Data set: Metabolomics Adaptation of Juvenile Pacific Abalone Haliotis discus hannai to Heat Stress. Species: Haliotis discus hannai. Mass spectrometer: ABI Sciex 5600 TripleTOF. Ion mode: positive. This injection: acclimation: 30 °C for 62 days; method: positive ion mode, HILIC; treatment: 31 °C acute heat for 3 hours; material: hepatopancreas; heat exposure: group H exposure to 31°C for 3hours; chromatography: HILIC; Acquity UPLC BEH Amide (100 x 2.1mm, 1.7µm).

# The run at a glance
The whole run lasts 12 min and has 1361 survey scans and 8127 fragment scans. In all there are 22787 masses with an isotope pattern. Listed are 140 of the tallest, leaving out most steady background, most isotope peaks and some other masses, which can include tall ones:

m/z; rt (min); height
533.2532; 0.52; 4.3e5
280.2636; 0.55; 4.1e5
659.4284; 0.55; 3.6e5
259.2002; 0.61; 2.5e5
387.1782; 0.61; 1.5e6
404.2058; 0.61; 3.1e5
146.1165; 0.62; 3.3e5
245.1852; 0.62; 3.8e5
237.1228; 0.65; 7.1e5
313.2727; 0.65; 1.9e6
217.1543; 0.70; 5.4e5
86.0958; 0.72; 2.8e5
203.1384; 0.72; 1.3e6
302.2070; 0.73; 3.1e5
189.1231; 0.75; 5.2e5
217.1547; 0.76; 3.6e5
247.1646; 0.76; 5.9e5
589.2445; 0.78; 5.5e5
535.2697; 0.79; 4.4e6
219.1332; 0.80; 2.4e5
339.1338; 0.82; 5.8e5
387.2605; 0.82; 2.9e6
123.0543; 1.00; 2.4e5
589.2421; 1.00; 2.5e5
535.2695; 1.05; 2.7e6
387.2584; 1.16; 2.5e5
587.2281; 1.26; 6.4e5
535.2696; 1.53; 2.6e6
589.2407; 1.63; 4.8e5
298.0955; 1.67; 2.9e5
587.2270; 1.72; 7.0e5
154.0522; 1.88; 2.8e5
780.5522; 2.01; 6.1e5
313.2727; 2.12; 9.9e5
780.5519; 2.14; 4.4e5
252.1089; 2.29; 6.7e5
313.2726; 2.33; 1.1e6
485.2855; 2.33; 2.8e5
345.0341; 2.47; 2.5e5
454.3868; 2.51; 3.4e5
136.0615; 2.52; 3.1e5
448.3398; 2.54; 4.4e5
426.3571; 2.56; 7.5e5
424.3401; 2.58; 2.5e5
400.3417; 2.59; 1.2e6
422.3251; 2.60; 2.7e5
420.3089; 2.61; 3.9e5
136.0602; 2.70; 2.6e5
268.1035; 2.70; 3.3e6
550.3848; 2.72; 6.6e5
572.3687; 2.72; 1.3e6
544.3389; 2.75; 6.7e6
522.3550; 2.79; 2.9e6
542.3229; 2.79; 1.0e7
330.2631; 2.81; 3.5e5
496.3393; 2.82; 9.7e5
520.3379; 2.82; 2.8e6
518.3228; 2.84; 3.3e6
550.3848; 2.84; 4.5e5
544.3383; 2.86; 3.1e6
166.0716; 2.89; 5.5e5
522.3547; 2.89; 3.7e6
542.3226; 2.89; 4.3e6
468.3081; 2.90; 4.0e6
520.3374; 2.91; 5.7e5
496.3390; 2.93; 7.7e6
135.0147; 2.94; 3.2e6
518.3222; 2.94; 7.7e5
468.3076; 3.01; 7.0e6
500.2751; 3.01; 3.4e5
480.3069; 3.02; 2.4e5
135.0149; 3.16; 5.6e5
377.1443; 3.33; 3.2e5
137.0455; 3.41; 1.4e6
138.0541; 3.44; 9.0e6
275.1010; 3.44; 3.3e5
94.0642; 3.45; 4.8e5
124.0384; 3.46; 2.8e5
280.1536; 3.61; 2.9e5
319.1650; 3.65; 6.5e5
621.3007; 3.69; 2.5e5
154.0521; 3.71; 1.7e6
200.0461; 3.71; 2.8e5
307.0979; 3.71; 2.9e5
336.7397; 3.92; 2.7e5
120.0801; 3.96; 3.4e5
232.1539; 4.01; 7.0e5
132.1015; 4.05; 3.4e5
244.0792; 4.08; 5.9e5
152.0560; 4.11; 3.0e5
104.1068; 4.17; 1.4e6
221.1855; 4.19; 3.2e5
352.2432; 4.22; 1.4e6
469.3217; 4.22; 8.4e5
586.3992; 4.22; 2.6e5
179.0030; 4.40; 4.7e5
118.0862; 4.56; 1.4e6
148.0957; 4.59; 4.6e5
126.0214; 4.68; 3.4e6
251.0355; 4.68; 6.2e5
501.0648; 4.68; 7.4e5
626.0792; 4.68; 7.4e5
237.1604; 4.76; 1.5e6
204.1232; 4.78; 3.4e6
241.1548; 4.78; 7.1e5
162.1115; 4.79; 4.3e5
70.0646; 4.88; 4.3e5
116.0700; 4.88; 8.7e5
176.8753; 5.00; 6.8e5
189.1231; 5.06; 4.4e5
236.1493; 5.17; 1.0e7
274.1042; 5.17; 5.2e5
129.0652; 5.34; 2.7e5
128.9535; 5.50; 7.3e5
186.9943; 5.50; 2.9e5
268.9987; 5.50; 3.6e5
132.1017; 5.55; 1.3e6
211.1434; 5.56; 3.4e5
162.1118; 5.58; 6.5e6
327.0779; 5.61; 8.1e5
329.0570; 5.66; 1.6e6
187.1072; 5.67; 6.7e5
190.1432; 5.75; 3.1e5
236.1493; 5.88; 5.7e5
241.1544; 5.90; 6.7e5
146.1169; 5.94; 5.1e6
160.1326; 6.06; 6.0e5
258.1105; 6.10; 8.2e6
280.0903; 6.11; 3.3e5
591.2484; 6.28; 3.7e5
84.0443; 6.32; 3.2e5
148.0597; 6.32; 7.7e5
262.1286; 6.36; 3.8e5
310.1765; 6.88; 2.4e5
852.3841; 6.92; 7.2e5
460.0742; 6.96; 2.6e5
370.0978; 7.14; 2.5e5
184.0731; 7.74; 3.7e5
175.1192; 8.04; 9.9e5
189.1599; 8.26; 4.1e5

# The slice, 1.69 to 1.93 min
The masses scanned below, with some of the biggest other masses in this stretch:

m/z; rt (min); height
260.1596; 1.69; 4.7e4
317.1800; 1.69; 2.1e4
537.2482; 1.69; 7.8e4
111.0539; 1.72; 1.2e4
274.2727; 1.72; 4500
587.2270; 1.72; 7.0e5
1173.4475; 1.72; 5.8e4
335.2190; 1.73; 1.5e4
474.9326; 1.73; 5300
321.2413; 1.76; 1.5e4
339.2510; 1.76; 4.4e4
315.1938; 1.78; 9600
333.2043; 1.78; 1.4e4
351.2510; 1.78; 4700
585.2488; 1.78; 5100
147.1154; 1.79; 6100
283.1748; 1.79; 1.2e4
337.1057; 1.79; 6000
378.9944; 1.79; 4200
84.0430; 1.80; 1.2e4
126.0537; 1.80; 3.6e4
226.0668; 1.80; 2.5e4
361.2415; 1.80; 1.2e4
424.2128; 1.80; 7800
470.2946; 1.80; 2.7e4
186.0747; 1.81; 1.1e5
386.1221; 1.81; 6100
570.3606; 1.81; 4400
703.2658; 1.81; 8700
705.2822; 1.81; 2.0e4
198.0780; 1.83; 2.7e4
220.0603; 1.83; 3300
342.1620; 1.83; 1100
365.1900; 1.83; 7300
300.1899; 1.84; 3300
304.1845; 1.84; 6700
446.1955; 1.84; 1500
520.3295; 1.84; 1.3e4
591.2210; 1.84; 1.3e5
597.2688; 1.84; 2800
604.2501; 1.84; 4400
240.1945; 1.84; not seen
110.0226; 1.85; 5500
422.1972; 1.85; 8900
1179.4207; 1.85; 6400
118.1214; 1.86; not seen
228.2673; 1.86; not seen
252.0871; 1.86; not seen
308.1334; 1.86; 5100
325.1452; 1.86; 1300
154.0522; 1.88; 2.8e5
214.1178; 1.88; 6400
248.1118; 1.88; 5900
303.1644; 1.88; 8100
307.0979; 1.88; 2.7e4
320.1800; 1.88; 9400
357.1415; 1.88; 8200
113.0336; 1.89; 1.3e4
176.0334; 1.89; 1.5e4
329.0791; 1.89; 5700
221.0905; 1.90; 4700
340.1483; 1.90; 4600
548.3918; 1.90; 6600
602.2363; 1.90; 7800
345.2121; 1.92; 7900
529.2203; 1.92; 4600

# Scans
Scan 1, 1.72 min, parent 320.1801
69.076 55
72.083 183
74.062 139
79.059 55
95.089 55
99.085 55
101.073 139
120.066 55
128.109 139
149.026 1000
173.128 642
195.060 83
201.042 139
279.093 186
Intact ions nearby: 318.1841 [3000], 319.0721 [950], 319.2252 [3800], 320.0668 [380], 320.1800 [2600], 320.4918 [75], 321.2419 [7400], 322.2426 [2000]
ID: Likely formula C13H25N3O6 ([M+H]+, ion C13H26N3O6+). A better scan would help confirm this.
Assigned peaks: 72.083 C4H10N+ | 101.073 C4H9N2O+ | 120.066 C4H10NO3+ | 128.109 C7H14NO+

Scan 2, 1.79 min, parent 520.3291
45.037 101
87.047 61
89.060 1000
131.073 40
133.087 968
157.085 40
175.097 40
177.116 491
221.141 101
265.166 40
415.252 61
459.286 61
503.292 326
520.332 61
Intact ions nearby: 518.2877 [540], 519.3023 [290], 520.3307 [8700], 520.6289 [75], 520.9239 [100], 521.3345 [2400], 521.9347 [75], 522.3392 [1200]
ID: The ion is C22H50NO12+.
Assigned peaks: 89.060 C4H9O2+ | 133.087 C6H13O3+ | 175.097 C8H15O4+ | 221.141 C10H21O5+ | 265.166 C12H25O6+ | 459.286 C20H43O11+ (C2H7NO lost) | 520.332 precursor

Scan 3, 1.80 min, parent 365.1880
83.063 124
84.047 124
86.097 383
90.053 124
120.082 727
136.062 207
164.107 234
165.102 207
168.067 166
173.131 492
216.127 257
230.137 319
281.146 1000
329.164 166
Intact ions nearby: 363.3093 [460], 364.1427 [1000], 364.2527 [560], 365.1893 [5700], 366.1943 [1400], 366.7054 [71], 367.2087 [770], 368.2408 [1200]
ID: Tentative composition C15H29N2O8+. The call may need more than this one scan.
Assigned peaks: 86.097 C5H12N+ | 120.082 C8H10N+ | 136.062 C4H10NO4+ | 164.107 C10H14NO+ | 165.102 C9H13N2O+ | 168.067 C8H10NO3+ | 173.131 C8H17N2O2+

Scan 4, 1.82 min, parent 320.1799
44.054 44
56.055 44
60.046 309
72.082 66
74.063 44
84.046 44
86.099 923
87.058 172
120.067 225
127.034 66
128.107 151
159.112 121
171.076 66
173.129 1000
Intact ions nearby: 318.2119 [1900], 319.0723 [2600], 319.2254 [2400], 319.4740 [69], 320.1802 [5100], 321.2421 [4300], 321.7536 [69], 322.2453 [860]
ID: Likely formula C13H25N3O6 ([M+H]+, ion C13H26N3O6+).
Assigned peaks: 60.046 C2H6NO+ | 72.082 C4H10N+ | 84.046 C4H6NO+ | 86.099 C5H12N+ | 120.067 C4H10NO3+ | 128.107 C7H14NO+ | 173.129 C8H17N2O2+

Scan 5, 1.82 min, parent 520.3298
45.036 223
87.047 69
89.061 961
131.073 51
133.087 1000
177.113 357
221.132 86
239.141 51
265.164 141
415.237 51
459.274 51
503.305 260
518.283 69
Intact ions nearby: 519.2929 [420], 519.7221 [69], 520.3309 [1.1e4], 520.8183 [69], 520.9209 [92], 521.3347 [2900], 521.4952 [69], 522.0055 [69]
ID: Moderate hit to undecaethylene glycol, OCCOCCOCCOCCOCCOCCOCCOCCOCCOCCOCCO; C22H46O12 as [M+NH4]+. The formula is firmer than the structure.
Assigned peaks: 89.061 C4H9O2+ | 133.087 C6H13O3+ | 177.113 C8H17O4+

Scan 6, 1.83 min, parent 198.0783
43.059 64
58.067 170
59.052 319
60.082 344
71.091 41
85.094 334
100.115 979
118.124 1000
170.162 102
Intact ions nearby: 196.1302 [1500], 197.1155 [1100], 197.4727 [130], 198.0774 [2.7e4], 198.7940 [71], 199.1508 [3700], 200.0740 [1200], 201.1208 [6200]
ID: Precursor loses SO3 to 118.124. Low-mass fragments fit 60.082 C3H10N+, 58.067 C3H8N+.

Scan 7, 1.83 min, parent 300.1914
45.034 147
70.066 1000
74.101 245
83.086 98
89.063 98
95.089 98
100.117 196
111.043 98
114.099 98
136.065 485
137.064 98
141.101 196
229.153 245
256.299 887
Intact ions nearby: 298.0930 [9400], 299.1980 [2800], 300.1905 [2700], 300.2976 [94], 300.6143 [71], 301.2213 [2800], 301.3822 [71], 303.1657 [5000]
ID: Tentative composition C14H26N3O4+. A better scan would help confirm this.

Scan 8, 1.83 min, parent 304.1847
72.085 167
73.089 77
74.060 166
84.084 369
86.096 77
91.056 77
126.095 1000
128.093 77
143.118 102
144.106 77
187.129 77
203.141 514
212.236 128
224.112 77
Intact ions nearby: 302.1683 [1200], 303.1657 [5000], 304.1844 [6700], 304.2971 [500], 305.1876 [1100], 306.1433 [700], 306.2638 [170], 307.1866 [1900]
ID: Tentative composition C13H26N3O5+. Some main peaks are unassigned, so the spectrum may be mixed.

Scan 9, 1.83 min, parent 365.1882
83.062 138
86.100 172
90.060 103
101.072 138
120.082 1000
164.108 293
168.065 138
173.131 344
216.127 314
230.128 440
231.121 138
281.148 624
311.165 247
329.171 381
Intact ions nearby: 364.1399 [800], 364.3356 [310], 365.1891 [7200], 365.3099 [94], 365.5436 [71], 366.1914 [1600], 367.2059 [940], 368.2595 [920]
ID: Tentative composition C15H29N2O8+. The call may need more than this one scan.
Assigned peaks: 83.062 C4H7N2+ | 101.072 C4H9N2O+ | 120.082 C8H10N+ | 164.108 C10H14NO+ | 168.065 C8H10NO3+ | 173.131 C8H17N2O2+ | 311.165 C15H23N2O5+ (3 H2O lost) | 329.171 C15H25N2O6+ (2 H2O lost)

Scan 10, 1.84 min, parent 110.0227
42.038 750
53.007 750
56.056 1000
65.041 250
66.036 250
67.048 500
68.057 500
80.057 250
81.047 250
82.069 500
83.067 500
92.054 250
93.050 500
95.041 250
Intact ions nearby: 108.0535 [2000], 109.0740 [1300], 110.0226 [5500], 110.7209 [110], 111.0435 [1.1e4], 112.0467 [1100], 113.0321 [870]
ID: Unknown.

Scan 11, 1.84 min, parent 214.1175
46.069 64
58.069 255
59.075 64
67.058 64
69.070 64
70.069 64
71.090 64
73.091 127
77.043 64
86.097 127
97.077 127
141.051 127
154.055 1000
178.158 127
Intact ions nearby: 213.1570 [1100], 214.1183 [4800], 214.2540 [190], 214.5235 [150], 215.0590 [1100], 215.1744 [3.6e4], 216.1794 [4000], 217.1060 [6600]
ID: Low-mass fragments fit 86.097 C5H12N+, 69.070 C5H9+.

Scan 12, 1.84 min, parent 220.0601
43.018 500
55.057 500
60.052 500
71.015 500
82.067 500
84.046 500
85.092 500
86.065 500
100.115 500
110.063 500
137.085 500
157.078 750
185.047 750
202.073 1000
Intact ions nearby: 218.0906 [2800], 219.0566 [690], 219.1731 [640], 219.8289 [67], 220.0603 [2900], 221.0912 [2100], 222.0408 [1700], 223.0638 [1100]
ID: Low-mass fragments fit 84.046 C4H6NO+, 82.067 C5H8N+, 43.018 C2H3O+. Possible markers: 84.046 (glutamate or glutamine fragment).

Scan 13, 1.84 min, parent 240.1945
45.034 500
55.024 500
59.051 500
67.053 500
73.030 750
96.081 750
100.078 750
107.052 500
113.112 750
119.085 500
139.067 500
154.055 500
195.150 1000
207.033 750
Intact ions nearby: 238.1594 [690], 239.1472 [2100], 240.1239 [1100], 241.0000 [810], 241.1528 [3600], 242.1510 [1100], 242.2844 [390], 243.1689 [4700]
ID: Low-mass fragments fit 59.051 C3H7O+, 45.034 C2H5O+.

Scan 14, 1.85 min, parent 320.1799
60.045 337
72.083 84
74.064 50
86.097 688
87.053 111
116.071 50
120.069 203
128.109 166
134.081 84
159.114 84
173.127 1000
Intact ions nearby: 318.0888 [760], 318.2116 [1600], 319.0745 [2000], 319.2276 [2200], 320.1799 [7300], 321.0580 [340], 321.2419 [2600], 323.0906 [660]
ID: The ion is C13H26N3O6+. Likely class: Polypeptides.
Assigned peaks: 60.045 C2H6NO+ | 72.083 C4H10N+ | 86.097 C5H12N+ | 116.071 C5H10NO2+ | 128.109 C7H14NO+ | 134.081 C5H12NO3+ | 159.114 C7H15N2O2+

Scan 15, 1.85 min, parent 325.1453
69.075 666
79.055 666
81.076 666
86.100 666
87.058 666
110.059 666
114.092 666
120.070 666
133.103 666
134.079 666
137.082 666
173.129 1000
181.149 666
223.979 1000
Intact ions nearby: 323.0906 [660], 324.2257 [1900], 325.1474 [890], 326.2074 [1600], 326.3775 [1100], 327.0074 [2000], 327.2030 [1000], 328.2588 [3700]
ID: Likely formula C12H22N4O5 ([M+Na]+, ion C12H22N4NaO5+). This ion alone may not settle the call.
Assigned peaks: 79.055 C6H7+ | 110.059 C4H9NNaO+ | 114.092 C6H12NO+ | 133.103 C10H13+ | 173.129 C8H17N2O2+

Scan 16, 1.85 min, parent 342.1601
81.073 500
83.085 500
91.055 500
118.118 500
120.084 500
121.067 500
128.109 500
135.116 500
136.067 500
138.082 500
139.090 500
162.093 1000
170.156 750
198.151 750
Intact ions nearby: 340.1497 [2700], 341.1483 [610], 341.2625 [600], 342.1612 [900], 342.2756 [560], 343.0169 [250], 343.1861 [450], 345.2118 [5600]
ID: [M+Na]+ of C13H25N3O6; a weak lead is Ser-Thr-Ile, CCC(C)C(NC(=O)C(NC(=O)C(N)CO)C(C)O)C(=O)O or something close to it. This ion alone may not settle the call.
Assigned peaks: 83.085 C6H11+ | 91.055 C7H7+ | 121.067 C8H9O+ | 128.109 C7H14NO+ | 162.093 C10H12NO+ | 170.156 C10H20NO+ | 198.151 C11H20NO2+

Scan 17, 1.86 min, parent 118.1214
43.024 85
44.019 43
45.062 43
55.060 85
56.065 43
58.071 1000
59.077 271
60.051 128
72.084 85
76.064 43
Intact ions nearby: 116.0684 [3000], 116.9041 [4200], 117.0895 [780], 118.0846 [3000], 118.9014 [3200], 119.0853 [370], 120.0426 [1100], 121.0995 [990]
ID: Tentative composition C6H16NO+. Some main peaks are unassigned, so the spectrum may be mixed.

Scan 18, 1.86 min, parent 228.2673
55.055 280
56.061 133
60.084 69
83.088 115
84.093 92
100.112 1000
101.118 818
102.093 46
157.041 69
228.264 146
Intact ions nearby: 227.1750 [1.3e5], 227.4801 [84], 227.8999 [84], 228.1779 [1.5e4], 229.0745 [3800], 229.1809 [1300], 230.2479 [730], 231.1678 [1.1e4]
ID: Tentative composition C15H34N+.
Assigned peaks: 55.055 C4H7+ | 100.112 C6H14N+

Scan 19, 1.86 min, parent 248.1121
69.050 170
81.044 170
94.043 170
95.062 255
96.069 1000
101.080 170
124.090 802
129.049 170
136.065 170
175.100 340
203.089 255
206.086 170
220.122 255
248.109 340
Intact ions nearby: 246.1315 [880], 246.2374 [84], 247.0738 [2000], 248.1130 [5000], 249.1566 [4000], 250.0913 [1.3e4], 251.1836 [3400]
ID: Low-mass fragments fit 95.062 C5H7N2+.

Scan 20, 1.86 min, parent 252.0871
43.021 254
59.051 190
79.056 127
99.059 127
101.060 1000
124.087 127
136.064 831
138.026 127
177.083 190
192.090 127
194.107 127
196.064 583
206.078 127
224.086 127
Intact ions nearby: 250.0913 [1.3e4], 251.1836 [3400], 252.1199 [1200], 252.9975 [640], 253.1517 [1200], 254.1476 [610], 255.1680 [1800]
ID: Low-mass fragments fit 79.056 C6H7+, 59.051 C3H7O+.

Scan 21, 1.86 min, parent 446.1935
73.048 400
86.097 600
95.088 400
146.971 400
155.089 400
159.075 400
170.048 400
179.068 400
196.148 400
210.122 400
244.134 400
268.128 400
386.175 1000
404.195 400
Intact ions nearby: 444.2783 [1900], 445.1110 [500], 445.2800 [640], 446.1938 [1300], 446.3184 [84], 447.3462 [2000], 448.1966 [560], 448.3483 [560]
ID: Precursor loses C2H4O2 to 386.175. Low-mass fragments fit 86.097 C5H12N+. Possible markers: 86.097 (leucine or isoleucine immonium).

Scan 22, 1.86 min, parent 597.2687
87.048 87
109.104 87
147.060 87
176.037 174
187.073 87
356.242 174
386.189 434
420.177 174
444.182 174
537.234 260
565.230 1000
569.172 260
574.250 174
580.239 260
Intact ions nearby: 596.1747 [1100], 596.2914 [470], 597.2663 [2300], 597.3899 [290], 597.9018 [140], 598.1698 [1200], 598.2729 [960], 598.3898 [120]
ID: Candidate ion formulas, none certain: C34H37N4O6+ 0.18.

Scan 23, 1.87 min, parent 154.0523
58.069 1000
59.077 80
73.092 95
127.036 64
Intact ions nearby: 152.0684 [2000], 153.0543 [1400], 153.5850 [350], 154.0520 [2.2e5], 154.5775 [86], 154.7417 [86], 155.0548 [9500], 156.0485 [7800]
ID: Tentative composition C4H12NO3S+. The call may need more than this one scan. Some main peaks are unassigned, so the spectrum may be mixed.

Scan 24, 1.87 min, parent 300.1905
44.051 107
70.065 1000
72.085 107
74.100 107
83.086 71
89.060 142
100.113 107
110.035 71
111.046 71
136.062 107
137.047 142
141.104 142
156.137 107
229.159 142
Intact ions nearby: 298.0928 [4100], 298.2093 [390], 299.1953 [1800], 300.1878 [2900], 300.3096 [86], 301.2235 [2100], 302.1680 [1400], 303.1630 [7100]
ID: Likely formula C14H25N3O4 ([M+H]+, ion C14H26N3O4+).
Candidates for C14H25N3O4 [M+H]+, with the chance of each: Ala-Pro-Ile, CCC(C)C(NC(=O)C1CCCN1C(=O)C(C)N)C(=O)O (0.20) | Ala-Pro-Leu, CC(C)CC(NC(=O)C1CCCN1C(=O)C(C)N)C(=O)O (0.13) | Pro-Ala-Ile, CCC(C)C(NC(=O)C(C)NC(=O)C1CCCN1)C(=O)O (0.05) | Ile-Pro-Ala, CCC(C)C(N)C(=O)N1CCCC1C(=O)NC(C)C(=O)O (0.03) | COC(=O)C(NC(=O)C1CCCN1C(=O)C(C)N)C(C)C (in silico) (0.03) | other (0.56)
Assigned peaks: 44.051 C2H6N+ | 70.065 C4H8N+ | 83.086 C6H11+ | 100.113 C6H14N+ | 110.035 C4H4N3O+ | 111.046 C6H7O2+ | 136.062 C4H10NO4+ | 141.104 C7H13N2O+

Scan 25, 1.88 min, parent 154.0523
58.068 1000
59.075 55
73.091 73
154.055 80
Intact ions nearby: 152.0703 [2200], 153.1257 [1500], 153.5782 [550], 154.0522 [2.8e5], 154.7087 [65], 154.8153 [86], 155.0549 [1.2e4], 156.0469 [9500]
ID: Tentative composition C4H12NO3S+. The call may need more than this one scan. Some main peaks are unassigned, so the spectrum may be mixed.

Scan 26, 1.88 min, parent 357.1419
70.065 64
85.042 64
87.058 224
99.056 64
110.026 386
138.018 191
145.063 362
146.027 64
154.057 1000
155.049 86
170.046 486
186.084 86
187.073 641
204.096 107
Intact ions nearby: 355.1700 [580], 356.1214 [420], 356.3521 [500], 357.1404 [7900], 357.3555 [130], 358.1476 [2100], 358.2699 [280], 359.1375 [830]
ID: Low-mass fragments fit 85.042 C3H5N2O+, 70.065 C4H8N+.

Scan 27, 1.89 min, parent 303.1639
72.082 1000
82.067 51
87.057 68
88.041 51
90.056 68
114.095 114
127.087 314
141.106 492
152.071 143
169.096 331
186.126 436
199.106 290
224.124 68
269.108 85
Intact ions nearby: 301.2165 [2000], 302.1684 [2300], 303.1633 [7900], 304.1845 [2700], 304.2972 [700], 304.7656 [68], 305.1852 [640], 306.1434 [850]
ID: Comes out with scan 15, and together they fit one molecule, C12H22N4O5, as [M+Na]+ there and [M+H]+ here. That would make the ion C12H23N4O5+.
Candidates for C12H22N4O5 [M+H]+, with the chance of each: Asn-Val-Ala, CC(NC(=O)C(NC(=O)C(N)CC(N)=O)C(C)C)C(=O)O (0.32) | other (0.68)
Assigned peaks: 72.082 C4H10N+ | 82.067 C5H8N+ | 87.057 C3H7N2O+ | 88.041 C3H6NO2+ | 90.056 C3H8NO2+ | 127.087 C6H11N2O+ | 152.071 C8H10NO2+ | 199.106 C4H15N4O5+ | 224.124 C7H18N3O5+ (C5H5N lost)

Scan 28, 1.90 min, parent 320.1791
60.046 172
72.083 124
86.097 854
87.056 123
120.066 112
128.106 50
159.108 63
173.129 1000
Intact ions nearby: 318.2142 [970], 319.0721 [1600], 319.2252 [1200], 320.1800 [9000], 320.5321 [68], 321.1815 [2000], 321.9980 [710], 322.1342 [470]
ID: Likely formula C13H25N3O6 ([M+H]+, ion C13H26N3O6+).
Assigned peaks: 60.046 C2H6NO+ | 72.083 C4H10N+ | 86.097 C5H12N+ | 87.056 C3H7N2O+ | 120.066 C4H10NO3+ | 173.129 C8H17N2O2+

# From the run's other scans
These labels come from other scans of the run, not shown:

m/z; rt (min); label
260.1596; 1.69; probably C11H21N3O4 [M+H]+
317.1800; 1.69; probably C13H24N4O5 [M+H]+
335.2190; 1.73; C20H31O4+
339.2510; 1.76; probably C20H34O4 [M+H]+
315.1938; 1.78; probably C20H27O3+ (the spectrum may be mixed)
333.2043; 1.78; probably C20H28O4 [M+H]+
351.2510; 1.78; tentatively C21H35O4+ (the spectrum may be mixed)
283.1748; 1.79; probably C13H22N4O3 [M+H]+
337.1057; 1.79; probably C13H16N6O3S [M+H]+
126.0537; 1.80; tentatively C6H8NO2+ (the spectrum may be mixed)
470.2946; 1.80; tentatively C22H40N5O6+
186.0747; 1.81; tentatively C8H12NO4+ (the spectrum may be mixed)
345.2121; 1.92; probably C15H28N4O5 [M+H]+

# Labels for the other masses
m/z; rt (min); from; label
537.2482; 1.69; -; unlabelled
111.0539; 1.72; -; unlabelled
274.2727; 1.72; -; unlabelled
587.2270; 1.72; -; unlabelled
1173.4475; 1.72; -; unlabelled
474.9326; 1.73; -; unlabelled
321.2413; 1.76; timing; probably [M+H-H2O]+ of the molecule that gives 339.2510 (C20H34O4)
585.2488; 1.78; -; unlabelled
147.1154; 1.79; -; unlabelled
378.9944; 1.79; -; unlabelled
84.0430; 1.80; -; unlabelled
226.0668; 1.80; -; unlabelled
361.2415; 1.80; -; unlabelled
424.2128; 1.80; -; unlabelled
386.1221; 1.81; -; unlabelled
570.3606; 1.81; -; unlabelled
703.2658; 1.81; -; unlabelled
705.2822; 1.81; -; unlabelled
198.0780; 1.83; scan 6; unlabelled
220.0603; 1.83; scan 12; unlabelled
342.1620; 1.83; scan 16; tentatively Ser-Thr-Ile or an isomer, C13H25N3O6 [M+Na]+
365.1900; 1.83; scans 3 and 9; tentatively C15H29N2O8+
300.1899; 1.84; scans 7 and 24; probably C14H25N3O4 [M+H]+
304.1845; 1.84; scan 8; tentatively C13H26N3O5+ (the spectrum may be mixed)
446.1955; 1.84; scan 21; unlabelled
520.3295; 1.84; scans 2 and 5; tentatively undecaethylene glycol or an isomer, C22H46O12 [M+NH4]+, usually a lab contaminant
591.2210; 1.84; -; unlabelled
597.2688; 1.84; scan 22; unlabelled
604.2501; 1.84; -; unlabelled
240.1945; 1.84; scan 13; unlabelled
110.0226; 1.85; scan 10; unlabelled
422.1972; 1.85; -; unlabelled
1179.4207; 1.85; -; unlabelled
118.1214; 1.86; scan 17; tentatively C6H16NO+ (the spectrum may be mixed) (not in the survey scan, so doubtful)
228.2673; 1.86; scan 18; tentatively C15H34N+ (not in the survey scan, so doubtful)
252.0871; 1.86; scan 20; unlabelled
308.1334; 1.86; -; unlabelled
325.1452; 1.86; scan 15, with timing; probably [M+Na]+ of the molecule that gives 303.1644 (C12H22N4O5)
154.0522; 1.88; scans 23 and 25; tentatively C4H12NO3S+ (the spectrum may be mixed), which with 176.0334, 307.0979 and 329.0791 fits [M+H]+ of C4H11NO3S
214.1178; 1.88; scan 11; unlabelled
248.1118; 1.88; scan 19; unlabelled
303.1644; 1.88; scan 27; probably C12H22N4O5 [M+H]+
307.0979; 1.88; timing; probably [2M+H]+ of the molecule that gives 154.0522 (tentatively C4H11NO3S)
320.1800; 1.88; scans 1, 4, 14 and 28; probably C13H25N3O6 [M+H]+
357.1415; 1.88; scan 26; unlabelled
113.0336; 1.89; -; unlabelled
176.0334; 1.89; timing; probably [M+Na]+ of the molecule that gives 154.0522 (tentatively C4H11NO3S)
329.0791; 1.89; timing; probably [2M+Na]+ of the molecule that gives 154.0522 (tentatively C4H11NO3S)
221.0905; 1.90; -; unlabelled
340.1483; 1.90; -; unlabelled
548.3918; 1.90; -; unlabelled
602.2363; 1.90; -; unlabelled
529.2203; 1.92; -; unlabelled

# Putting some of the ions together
- At 1.76 min, 2 masses probably come from one molecule, C20H34O4: 339.2510 [M+H]+ and 321.2413 [M+H-H2O]+.
- At 1.88 min, 2 masses probably come from one molecule, C12H22N4O5: 303.1644 [M+H]+ and 325.1452 [M+Na]+.
- At 1.88 min, 4 masses probably come from one molecule, C4H11NO3S: 154.0522 [M+H]+, 176.0334 [M+Na]+, 307.0979 [2M+H]+ and 329.0791 [2M+Na]+.